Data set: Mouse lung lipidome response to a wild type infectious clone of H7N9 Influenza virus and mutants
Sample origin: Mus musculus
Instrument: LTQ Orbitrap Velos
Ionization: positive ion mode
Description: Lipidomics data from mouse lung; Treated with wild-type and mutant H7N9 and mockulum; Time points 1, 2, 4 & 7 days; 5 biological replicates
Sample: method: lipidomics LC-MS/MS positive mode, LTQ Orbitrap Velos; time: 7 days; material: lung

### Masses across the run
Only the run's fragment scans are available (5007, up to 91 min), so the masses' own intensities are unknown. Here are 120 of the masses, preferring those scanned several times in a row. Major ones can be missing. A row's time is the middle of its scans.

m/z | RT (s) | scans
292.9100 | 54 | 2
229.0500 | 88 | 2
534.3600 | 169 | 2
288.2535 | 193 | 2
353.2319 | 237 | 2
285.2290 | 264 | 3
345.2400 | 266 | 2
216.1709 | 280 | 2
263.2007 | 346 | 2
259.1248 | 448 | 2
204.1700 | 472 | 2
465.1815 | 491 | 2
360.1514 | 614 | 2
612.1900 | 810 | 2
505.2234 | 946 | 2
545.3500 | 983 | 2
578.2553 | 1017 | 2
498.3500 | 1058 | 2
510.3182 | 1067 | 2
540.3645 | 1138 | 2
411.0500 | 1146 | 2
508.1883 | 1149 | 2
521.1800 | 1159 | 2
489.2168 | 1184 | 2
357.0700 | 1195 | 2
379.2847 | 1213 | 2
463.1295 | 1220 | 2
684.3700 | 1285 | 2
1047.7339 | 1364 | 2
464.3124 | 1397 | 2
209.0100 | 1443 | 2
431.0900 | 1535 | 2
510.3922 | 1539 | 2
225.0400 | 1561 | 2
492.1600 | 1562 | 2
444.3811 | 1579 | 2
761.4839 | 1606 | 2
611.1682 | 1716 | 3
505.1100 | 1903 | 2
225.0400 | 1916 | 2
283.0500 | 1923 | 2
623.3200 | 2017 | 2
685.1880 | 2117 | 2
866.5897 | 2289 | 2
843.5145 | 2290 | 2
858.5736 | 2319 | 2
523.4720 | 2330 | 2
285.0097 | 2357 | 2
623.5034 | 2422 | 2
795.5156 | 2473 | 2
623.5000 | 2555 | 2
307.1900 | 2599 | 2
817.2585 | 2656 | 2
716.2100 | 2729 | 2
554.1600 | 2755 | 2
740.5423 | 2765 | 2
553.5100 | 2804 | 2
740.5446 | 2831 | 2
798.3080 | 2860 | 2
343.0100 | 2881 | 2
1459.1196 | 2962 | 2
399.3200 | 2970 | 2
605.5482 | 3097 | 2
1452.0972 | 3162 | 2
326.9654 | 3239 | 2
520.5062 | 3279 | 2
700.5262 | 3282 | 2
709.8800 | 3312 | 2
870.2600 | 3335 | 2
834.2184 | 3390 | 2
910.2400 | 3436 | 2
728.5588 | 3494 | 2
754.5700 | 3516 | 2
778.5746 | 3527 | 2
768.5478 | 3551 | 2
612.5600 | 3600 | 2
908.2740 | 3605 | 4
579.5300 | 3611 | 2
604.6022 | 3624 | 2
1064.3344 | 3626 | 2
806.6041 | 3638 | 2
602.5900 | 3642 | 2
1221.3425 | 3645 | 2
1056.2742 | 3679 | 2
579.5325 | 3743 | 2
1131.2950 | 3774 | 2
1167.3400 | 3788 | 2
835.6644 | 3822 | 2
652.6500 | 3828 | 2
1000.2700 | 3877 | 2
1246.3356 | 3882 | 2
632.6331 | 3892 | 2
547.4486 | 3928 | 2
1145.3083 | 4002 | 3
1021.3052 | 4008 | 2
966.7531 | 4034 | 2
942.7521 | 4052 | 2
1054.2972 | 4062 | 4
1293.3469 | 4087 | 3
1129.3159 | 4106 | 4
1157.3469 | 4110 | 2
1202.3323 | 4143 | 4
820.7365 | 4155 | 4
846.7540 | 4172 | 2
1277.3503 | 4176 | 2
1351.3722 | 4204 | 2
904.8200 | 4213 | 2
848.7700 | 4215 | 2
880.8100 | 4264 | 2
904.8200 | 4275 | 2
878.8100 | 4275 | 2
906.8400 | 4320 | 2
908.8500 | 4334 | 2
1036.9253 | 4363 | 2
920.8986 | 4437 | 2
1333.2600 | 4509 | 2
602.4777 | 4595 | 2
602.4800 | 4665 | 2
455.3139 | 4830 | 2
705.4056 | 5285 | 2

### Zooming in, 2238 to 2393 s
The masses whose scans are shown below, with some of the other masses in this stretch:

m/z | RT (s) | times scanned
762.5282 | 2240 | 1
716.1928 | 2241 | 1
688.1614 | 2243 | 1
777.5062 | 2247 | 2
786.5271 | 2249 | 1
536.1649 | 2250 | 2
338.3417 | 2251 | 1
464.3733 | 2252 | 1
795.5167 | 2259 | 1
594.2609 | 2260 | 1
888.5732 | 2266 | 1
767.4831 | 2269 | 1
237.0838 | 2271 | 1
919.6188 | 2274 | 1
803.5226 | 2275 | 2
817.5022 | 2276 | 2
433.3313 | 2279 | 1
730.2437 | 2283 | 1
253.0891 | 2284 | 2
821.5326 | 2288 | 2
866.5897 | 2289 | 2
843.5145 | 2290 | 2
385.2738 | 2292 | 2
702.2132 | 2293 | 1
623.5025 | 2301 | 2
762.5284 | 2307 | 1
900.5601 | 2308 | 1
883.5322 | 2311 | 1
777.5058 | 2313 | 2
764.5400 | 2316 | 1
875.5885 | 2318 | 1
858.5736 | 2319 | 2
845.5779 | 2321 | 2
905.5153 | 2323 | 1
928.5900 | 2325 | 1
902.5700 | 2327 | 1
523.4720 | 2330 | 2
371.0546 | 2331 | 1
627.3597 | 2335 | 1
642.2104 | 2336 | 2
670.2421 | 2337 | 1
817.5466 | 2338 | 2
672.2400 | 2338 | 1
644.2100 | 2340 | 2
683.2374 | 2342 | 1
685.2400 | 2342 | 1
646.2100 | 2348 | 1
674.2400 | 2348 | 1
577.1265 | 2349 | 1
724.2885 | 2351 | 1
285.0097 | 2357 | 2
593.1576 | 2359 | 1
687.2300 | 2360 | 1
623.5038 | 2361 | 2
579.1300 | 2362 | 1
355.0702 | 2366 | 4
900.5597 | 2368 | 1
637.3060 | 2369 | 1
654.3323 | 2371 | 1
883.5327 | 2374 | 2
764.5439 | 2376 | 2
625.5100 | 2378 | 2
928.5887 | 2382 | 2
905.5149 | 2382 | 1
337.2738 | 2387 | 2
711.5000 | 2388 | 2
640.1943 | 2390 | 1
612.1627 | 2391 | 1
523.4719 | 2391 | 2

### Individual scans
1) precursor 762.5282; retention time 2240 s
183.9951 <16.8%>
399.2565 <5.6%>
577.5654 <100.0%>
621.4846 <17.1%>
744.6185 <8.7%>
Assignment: Composition C40H77NO10P+; not identified further. A better scan would help confirm this.

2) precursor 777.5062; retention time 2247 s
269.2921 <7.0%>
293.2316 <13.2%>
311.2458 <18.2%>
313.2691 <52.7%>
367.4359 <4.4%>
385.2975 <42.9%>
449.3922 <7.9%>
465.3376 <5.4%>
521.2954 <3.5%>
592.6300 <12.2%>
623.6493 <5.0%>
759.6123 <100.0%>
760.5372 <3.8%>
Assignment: Ion formula probably C44H74O9P+. A better scan would help confirm this. Much of the strong signal is not assigned to this ion.

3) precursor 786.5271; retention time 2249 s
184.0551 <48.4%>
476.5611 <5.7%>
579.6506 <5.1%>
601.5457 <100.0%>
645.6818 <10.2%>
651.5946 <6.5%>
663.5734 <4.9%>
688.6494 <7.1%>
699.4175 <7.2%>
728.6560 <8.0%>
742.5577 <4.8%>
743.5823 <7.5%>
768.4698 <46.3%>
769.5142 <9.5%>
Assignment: Ion formula probably C42H77NO10P+.

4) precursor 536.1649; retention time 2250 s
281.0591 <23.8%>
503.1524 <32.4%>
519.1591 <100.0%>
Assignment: Reads as siloxane background ion. A better scan would help confirm this.

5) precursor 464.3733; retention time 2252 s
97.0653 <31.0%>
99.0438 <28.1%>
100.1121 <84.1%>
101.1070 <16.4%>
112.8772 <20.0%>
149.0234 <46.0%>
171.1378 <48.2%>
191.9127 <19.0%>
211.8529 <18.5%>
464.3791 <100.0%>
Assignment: By mass alone: 101.1070 C5H13N2+, 100.1121 C6H14N+, 97.0653 C6H9O+. No formula scored well. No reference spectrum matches.

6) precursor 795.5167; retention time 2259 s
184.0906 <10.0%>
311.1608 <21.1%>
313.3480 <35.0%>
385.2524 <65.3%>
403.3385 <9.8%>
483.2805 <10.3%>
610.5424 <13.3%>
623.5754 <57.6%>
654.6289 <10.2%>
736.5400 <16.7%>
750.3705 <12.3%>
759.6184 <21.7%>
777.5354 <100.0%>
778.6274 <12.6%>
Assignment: Ion formula probably C44H76O10P+. A better scan would help confirm this.

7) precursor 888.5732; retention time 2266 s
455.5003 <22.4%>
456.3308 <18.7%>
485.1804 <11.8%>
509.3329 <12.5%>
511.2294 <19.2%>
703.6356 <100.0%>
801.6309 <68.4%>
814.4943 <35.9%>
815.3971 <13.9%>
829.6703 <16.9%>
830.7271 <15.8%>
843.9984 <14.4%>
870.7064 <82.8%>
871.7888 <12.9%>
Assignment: Ion formula probably C50H83NO10P+. A better scan would help confirm this.

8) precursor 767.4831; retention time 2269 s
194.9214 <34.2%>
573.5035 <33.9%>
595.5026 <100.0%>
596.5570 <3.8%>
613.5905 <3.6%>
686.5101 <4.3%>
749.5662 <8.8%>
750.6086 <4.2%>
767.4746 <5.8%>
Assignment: Ion formula probably C40H73NaO10P+. This ion alone may not settle the call.

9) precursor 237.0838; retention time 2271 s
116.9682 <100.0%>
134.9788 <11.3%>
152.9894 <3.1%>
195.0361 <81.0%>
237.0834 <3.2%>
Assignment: Reads as inorganic or metal-containing ion.

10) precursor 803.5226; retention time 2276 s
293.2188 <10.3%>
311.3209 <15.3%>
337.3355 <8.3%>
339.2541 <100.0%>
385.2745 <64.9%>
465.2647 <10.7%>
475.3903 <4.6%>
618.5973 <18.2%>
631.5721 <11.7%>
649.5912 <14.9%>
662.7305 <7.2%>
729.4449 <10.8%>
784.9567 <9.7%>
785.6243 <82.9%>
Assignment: Ion formula probably C46H76O9P+. This ion alone may not settle the call.
Peak assignments:
  339.2541 C20H35O4+
  385.2745 C25H37O3+
  465.2647 C29H37O5+
  475.3903 C27H56O4P+

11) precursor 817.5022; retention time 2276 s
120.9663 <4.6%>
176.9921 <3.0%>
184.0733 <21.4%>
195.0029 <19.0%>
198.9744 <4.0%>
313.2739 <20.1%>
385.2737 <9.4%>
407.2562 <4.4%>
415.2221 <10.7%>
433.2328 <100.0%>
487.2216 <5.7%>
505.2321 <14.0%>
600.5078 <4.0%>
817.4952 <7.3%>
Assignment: Ion formula probably C44H75NaO10P+.
Peak assignments:
  195.0029 C3H9NaO6P+
  313.2739 C19H37O3+
  415.2221 C19H37NaO6P+
  433.2328 C19H39NaO7P+
  487.2216 C25H37NaO6P+
  505.2321 C25H39NaO7P+
  817.4952 precursor

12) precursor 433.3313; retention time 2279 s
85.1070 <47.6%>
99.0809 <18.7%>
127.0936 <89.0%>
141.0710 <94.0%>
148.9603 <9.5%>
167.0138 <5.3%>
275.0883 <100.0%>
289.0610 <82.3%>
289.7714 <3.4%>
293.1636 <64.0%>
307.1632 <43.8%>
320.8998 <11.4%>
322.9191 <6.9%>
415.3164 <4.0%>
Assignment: Ion formula probably C27H45O4+. This ion alone may not settle the call. Much of the strong signal is not assigned to this ion.

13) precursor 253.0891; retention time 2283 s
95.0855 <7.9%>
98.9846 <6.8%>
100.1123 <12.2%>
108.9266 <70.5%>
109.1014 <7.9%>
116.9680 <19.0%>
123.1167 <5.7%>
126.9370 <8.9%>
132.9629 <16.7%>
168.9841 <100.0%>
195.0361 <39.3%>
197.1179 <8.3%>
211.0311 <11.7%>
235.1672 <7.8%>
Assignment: By mass alone: 123.1167 C9H15+, 109.1014 C8H13+, 95.0855 C7H11+. No formula scored well. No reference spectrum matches.

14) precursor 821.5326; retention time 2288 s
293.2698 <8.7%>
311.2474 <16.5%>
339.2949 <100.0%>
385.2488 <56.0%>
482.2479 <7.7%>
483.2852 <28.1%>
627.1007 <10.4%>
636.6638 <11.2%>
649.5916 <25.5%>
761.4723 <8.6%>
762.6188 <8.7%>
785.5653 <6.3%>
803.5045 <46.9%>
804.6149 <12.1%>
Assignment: Ion formula probably C46H78O10P+. Much of the strong signal is not assigned to this ion.

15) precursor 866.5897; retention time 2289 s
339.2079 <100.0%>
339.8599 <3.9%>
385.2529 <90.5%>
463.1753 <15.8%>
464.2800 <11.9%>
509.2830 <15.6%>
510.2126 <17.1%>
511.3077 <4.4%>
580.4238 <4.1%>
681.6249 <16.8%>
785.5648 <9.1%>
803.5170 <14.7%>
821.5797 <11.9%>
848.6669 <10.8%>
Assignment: Ion formula probably C48H85NO10P+.
Peak assignments:
  339.2079 C19H32O3P+
  385.2529 C28H33O+
  580.4238 C33H58NO7+

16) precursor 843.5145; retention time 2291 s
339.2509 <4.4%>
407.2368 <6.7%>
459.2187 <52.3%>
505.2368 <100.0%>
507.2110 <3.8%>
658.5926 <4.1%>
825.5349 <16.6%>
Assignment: Ion formula probably C46H77NaO10P+.
Peak assignments:
  339.2509 C18H36NaO4+
  505.2368 C27H38O7P+

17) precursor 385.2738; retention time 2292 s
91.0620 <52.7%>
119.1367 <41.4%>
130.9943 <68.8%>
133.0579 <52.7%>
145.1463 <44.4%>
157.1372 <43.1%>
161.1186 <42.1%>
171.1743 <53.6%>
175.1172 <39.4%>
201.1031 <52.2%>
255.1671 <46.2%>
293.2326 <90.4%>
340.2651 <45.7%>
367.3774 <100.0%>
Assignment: Composition C25H37O3+; not identified further. A better scan would help confirm this. Much of the strong signal is not assigned to this ion.

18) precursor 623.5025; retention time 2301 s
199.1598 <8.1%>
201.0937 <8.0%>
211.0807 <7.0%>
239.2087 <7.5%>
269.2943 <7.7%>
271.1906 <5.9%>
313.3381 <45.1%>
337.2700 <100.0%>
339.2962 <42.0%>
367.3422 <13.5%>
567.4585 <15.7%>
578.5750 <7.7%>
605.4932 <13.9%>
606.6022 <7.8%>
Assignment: Composition C41H67O4+; not identified further. A better scan would help confirm this. Much of the strong signal is not assigned to this ion.

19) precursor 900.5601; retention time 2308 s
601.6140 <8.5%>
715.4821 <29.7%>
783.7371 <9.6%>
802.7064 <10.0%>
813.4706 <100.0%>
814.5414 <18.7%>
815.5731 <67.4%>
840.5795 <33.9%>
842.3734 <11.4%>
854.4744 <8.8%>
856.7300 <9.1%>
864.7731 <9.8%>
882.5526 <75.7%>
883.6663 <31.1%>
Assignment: Composition C47H83NO13P+; not identified further. This ion alone may not settle the call.

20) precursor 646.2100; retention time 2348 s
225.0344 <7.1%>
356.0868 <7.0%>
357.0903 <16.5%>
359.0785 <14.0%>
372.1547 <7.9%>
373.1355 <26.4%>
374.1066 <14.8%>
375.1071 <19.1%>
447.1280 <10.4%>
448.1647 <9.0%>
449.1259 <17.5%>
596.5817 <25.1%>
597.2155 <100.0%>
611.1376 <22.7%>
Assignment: Formula candidates: C29H37NNaO14+ 0.12. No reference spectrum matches.

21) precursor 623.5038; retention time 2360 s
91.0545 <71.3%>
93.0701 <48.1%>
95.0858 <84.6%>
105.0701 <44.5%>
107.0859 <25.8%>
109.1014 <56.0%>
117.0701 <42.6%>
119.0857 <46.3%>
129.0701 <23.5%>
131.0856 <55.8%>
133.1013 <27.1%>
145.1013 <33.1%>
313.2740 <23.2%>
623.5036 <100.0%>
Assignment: Likely formula C41H68O5 ([M+H-H2O]+, ion C41H67O4+). Class: Glycerolipids.
Peak assignments:
  91.0545 C7H7+
  93.0701 C7H9+
  95.0858 C7H11+
  105.0701 C8H9+
  107.0859 C8H11+
  109.1014 C8H13+
  117.0701 C9H9+
  119.0857 C9H11+
  129.0701 C10H9+
  131.0856 C10H11+
  133.1013 C10H13+
  145.1013 C11H13+
  313.2740 C19H37O3+
  623.5036 precursor

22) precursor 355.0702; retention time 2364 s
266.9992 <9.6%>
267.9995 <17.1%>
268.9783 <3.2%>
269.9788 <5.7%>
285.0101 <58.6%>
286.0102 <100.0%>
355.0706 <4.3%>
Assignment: Reads as siloxane background ion. A better scan would help confirm this.

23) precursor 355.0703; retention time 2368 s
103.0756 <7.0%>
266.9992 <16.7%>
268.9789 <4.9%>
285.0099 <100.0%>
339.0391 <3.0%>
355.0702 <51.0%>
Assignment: Reads as siloxane background ion.

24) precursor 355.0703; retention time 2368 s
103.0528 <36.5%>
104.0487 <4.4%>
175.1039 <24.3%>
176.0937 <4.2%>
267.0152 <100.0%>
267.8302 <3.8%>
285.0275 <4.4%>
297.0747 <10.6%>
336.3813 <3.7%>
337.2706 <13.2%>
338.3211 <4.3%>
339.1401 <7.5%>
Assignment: Reads as siloxane background ion. A better scan would help confirm this.

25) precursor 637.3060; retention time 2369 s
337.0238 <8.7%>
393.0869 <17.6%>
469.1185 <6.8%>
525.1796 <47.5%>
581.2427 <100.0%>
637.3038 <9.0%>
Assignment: Neutral losses: C4H8 to 581.2427. Formula candidates: C29H49O15+ 0.82. If right, neutral C29H48O15, [M+H]+. Under C29H49O15+: assigned ions: 581.2427 C25H41O15+, 525.1796 C21H33O15+, 469.1185 C17H25O15+, 393.0869 C11H21O15+. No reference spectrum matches.

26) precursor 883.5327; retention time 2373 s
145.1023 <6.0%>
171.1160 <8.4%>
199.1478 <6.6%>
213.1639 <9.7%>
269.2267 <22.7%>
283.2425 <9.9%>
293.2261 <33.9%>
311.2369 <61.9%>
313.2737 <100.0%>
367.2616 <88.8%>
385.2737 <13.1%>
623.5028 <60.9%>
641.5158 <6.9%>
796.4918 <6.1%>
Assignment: [M+H]+ of PI 38:6, C47H79O13P.
Peak assignments:
  145.1023 C11H13+
  199.1478 C15H19+
  213.1639 C16H21+
  269.2267 C20H29+
  283.2425 C21H31+
  293.2261 C22H29+
  311.2369 C22H31O+
  313.2737 C19H37O3+
  367.2616 C18H40O5P+

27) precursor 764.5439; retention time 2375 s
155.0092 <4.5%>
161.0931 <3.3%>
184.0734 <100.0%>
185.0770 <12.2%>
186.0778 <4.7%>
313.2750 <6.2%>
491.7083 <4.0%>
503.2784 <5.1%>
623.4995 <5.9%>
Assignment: Likely the lipid PS 34:0 (C40H78NO10P, [M+H]+). A better scan would help confirm this.
Peak assignments:
  184.0734 C5H15NO4P+
  313.2750 C19H37O3+
  623.4995 C34H72O7P+

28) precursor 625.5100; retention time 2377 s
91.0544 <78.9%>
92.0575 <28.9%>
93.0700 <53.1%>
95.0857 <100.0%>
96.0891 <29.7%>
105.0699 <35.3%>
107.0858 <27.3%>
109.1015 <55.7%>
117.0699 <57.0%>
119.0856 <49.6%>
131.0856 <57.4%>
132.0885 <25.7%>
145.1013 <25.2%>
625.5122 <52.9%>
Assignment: Ion formula probably C41H67O4+. The selected precursor is its M+2 isotope peak.

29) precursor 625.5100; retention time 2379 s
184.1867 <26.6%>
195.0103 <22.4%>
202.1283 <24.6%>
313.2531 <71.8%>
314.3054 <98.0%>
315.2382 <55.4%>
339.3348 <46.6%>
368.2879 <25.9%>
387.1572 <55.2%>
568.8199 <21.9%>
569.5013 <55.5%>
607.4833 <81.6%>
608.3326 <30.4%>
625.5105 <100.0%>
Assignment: Ion formula probably C41H67O4+. The selected precursor is its M+2 isotope peak.

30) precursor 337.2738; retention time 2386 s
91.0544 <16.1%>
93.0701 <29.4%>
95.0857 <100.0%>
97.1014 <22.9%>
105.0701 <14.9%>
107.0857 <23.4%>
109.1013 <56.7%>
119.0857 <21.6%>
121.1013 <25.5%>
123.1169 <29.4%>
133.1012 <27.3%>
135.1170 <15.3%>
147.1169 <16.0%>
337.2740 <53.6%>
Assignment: Likely the lipid MG 18:2 (C21H38O4, [M+H-H2O]+).
Peak assignments:
  91.0544 C7H7+
  93.0701 C7H9+
  95.0857 C7H11+
  97.1014 C7H13+
  105.0701 C8H9+
  107.0857 C8H11+
  109.1013 C8H13+
  119.0857 C9H11+
  121.1013 C9H13+
  123.1169 C9H15+
  133.1012 C10H13+
  135.1170 C10H15+
  147.1169 C11H15+
  337.2740 precursor

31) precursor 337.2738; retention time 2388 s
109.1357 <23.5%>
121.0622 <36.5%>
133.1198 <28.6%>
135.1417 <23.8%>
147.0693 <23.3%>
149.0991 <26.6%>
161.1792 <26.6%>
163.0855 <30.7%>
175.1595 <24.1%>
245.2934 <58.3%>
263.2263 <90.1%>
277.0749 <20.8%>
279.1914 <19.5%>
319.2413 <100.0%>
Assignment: Ion formula probably C21H37O3+. Much of the strong signal is not assigned to this ion.

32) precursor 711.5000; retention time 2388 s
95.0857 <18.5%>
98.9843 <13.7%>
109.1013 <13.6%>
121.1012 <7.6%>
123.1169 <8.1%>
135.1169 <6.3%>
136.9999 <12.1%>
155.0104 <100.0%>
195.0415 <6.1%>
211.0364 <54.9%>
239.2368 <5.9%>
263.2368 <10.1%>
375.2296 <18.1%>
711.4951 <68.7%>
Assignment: By mass alone: 135.1169 C10H15+, 123.1169 C9H15+, 121.1012 C9H13+, 109.1013 C8H13+, 95.0857 C7H11+. Formula candidates: C38H72NaO10+ 0.18. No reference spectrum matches.

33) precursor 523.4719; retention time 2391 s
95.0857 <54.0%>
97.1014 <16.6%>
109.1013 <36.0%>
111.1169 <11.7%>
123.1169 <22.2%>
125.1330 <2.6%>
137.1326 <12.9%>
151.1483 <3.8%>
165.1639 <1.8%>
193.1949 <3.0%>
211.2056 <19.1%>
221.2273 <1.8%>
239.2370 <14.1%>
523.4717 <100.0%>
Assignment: Composition C33H63O4+; not identified further. Class: Glycerolipids.
Peak assignments:
  95.0857 C7H11+
  97.1014 C7H13+
  109.1013 C8H13+
  111.1169 C8H15+
  123.1169 C9H15+
  125.1330 C9H17+
  137.1326 C10H17+
  151.1483 C11H19+
  193.1949 C14H25+
  211.2056 C14H27O+
  239.2370 C16H31O+
  523.4717 precursor

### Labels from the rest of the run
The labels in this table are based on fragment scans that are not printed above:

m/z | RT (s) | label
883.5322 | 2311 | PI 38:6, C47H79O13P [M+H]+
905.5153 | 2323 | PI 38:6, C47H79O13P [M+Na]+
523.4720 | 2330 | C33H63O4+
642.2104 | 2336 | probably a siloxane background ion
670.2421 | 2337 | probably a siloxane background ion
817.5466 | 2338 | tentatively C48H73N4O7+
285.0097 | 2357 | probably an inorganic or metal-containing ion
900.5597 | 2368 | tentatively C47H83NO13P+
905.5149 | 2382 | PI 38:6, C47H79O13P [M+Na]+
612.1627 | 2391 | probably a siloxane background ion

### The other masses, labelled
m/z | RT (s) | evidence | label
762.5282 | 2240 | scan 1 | probably C40H77NO10P+
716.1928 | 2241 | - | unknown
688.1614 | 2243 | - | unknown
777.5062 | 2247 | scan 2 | tentatively C44H74O9P+ (the spectrum may be mixed)
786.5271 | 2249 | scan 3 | tentatively C42H77NO10P+
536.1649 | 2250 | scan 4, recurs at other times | probably a siloxane background ion (perhaps background, or a peak's tail)
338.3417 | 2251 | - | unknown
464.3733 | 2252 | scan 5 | unknown
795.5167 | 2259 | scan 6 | tentatively C44H76O10P+
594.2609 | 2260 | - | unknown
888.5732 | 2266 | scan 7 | tentatively C50H83NO10P+
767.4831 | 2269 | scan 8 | tentatively C40H73NaO10P+
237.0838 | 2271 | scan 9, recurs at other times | probably an inorganic or metal-containing ion (perhaps background, or a peak's tail)
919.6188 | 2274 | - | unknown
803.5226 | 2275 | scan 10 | tentatively C46H76O9P+
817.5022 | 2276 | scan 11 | tentatively C44H75NaO10P+
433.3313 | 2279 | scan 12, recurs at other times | tentatively C27H45O4+ (the spectrum may be mixed) (perhaps background, or a peak's tail)
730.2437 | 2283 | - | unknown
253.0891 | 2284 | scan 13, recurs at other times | unknown (perhaps background, or a peak's tail)
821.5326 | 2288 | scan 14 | tentatively C46H78O10P+ (the spectrum may be mixed)
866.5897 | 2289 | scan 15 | tentatively C48H85NO10P+
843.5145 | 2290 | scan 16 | tentatively C46H77NaO10P+
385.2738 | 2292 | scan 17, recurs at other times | probably C25H37O3+ (the spectrum may be mixed) (perhaps background, or a peak's tail)
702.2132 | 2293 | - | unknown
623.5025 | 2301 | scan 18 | probably C41H67O4+ (the spectrum may be mixed)
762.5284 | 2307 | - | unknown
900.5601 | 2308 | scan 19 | probably C47H83NO13P+
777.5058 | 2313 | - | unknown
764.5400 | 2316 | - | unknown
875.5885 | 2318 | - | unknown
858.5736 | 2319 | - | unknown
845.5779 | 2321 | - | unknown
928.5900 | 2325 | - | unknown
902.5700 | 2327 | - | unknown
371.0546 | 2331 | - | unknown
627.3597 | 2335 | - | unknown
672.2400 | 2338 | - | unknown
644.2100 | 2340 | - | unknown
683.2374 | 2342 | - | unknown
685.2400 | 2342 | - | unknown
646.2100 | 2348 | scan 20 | unknown
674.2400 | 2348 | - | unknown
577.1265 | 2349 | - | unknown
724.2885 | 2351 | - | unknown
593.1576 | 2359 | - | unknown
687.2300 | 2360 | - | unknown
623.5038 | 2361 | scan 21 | probably C41H68O5 [M+H-H2O]+
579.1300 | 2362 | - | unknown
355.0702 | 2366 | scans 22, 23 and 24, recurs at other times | probably a siloxane background ion (perhaps background, or a peak's tail)
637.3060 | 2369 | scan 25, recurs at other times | unknown (perhaps background, or a peak's tail)
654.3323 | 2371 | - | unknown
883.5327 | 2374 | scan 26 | PI 38:6, C47H79O13P [M+H]+
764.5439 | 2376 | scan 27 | likely PS 34:0, C40H78NO10P [M+H]+
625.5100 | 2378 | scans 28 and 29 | perhaps an isotope peak of C41H67O4+
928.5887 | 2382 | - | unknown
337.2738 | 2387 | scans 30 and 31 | likely MG 18:2, C21H38O4 [M+H-H2O]+
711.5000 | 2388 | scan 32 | unknown
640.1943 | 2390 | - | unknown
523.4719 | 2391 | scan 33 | C33H63O4+